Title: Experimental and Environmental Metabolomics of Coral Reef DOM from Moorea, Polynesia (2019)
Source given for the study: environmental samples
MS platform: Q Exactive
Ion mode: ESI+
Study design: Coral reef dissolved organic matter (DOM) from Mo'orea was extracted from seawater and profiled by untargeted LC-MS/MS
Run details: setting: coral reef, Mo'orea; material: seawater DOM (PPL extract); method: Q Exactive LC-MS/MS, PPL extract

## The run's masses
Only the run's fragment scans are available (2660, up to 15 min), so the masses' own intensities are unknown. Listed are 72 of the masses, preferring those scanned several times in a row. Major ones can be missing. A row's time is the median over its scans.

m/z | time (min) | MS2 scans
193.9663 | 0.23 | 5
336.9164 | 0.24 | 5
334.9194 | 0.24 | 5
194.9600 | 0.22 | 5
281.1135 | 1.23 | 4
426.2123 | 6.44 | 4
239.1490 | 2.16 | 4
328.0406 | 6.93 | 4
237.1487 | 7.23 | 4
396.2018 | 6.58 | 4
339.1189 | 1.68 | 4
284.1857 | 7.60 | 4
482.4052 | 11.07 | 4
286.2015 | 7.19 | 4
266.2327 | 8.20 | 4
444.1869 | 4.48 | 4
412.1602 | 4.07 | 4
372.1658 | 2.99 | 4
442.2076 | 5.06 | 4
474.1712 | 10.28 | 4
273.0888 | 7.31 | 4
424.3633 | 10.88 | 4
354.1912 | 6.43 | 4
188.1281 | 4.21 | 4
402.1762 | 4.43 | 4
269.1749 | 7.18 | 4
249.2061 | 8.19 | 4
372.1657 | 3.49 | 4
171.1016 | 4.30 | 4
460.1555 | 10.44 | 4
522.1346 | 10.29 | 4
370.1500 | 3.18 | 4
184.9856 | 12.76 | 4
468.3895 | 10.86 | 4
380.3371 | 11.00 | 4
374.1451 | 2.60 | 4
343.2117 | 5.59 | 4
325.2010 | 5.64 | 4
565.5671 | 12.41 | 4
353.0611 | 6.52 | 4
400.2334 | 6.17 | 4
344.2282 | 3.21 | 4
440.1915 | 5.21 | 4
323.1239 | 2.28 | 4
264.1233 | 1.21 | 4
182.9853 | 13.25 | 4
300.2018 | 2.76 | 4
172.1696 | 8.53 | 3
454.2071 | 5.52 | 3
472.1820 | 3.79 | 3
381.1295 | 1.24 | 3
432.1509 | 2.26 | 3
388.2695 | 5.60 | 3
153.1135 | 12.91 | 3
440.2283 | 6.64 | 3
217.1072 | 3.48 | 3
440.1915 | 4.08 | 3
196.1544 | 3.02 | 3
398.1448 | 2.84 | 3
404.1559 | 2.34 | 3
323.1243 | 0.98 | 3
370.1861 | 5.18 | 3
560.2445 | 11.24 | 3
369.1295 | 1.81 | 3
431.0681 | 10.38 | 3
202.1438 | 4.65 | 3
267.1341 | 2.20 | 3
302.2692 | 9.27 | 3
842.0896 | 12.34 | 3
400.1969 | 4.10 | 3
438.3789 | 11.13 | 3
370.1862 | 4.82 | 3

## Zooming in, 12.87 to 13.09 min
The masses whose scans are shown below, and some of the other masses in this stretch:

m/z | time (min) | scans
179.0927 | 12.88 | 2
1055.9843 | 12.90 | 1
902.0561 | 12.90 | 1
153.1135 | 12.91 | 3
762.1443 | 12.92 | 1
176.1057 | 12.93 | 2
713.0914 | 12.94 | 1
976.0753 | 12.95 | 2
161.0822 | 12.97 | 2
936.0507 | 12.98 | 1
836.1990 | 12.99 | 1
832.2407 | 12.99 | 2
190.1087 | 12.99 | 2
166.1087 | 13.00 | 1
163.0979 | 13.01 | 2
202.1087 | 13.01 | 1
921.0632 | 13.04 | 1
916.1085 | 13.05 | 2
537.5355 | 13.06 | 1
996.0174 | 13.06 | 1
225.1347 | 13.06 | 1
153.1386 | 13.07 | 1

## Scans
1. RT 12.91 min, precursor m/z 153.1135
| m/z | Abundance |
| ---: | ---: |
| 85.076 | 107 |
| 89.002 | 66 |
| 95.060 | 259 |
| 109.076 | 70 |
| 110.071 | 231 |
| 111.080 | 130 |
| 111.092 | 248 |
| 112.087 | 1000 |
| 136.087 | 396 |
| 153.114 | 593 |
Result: Composition C7H13N4+; not identified further.
Peak assignments: m/z 153.114 precursor; m/z 136.087 C7H10N3+; m/z 112.087 C5H10N3+; m/z 111.092 C6H11N2+; m/z 110.071 C5H8N3+; m/z 109.076 C6H9N2+; m/z 95.060 C5H7N2+; m/z 85.076 C4H9N2+

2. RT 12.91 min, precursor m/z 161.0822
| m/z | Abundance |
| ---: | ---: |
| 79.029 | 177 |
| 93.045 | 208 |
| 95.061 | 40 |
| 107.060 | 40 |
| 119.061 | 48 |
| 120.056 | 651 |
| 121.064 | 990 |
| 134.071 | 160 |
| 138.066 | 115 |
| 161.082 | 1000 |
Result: Composition C8H9N4+; not identified further.
Peak assignments: m/z 161.082 precursor; m/z 134.071 C7H8N3+; m/z 121.064 C6H7N3+•; m/z 120.056 C6H6N3+; m/z 119.061 C7H7N2+; m/z 107.060 C6H7N2+; m/z 95.061 C5H7N2+; m/z 93.045 C5H5N2+; m/z 79.029 C4H3N2+

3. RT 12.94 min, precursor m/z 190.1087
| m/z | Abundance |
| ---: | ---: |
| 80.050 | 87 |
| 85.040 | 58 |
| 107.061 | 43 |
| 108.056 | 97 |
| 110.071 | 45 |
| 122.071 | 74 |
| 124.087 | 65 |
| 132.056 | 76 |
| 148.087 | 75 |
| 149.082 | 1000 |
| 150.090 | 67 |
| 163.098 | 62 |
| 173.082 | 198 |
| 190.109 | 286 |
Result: Composition C9H12N5+; not identified further.
Peak assignments: m/z 190.109 precursor; m/z 173.082 C9H9N4+; m/z 163.098 C8H11N4+; m/z 149.082 C7H9N4+; m/z 148.087 C8H10N3+; m/z 132.056 C7H6N3+; m/z 124.087 C6H10N3+; m/z 122.071 C6H8N3+; m/z 110.071 C5H8N3+; m/z 108.056 C5H6N3+; m/z 107.061 C6H7N2+; m/z 80.050 C5H6N+

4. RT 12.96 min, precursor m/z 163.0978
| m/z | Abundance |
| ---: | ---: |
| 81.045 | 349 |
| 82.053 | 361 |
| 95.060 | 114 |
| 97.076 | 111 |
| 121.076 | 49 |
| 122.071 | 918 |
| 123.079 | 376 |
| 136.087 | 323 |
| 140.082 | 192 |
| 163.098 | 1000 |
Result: Composition C8H11N4+; not identified further.
Peak assignments: m/z 163.098 precursor; m/z 136.087 C7H10N3+; m/z 123.079 C6H9N3+•; m/z 122.071 C6H8N3+; m/z 121.076 C7H9N2+; m/z 97.076 C5H9N2+; m/z 95.060 C5H7N2+; m/z 81.045 C4H5N2+

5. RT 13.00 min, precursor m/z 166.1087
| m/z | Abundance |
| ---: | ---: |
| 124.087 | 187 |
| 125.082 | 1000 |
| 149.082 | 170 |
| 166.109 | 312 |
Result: Composition C7H12N5+; not identified further.
Peak assignments: m/z 166.109 precursor; m/z 149.082 C7H9N4+; m/z 125.082 C5H9N4+; m/z 124.087 C6H10N3+

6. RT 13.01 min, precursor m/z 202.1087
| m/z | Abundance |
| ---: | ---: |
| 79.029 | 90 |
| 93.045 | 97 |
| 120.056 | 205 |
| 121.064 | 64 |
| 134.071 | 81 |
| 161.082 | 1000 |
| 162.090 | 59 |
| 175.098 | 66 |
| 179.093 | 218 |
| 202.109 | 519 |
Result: Composition C10H12N5+; not identified further.
Peak assignments: m/z 202.109 precursor; m/z 175.098 C9H11N4+; m/z 161.082 C8H9N4+; m/z 134.071 C7H8N3+; m/z 120.056 C6H6N3+; m/z 93.045 C5H5N2+; m/z 79.029 C4H3N2+

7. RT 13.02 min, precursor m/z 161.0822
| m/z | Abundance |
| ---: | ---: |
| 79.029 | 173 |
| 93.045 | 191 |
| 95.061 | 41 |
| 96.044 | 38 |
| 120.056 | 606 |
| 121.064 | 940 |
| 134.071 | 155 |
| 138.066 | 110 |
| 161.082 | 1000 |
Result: Composition C8H9N4+; not identified further.
Peak assignments: m/z 161.082 precursor; m/z 134.071 C7H8N3+; m/z 121.064 C6H7N3+•; m/z 120.056 C6H6N3+; m/z 95.061 C5H7N2+; m/z 93.045 C5H5N2+; m/z 79.029 C4H3N2+

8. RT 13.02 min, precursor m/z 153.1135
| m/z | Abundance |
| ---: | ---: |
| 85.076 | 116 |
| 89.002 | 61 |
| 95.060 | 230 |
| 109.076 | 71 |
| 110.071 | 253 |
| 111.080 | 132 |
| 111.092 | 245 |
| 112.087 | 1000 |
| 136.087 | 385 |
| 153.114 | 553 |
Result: Composition C7H13N4+; not identified further.
Peak assignments: m/z 153.114 precursor; m/z 136.087 C7H10N3+; m/z 112.087 C5H10N3+; m/z 111.092 C6H11N2+; m/z 110.071 C5H8N3+; m/z 109.076 C6H9N2+; m/z 95.060 C5H7N2+; m/z 85.076 C4H9N2+

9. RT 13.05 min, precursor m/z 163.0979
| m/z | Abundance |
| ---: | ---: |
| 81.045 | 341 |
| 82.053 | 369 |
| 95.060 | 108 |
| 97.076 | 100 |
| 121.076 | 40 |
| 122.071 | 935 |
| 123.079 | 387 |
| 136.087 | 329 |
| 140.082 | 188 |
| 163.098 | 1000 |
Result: Composition C8H11N4+; not identified further.
Peak assignments: m/z 163.098 precursor; m/z 136.087 C7H10N3+; m/z 123.079 C6H9N3+•; m/z 122.071 C6H8N3+; m/z 121.076 C7H9N2+; m/z 97.076 C5H9N2+; m/z 95.060 C5H7N2+; m/z 81.045 C4H5N2+

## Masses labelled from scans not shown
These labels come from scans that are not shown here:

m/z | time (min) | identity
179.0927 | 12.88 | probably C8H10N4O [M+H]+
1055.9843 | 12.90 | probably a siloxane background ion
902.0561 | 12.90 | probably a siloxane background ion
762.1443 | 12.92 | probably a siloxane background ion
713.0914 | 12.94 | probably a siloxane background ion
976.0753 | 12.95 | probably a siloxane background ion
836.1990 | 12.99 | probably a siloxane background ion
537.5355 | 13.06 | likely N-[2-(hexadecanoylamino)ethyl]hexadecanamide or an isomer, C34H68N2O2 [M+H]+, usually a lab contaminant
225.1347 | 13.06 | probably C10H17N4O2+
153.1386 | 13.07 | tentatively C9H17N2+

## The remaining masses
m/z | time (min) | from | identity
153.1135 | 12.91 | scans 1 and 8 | C7H13N4+
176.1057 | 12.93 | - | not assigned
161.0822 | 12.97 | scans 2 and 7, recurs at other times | C8H9N4+ (perhaps background, or a peak's tail)
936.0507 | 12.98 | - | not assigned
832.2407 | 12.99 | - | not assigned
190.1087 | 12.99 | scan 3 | C9H12N5+
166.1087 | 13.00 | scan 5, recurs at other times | C7H12N5+ (perhaps background, or a peak's tail)
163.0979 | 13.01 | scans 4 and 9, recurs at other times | C8H11N4+ (perhaps background, or a peak's tail)
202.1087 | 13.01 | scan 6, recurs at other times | C10H12N5+ (perhaps background, or a peak's tail)
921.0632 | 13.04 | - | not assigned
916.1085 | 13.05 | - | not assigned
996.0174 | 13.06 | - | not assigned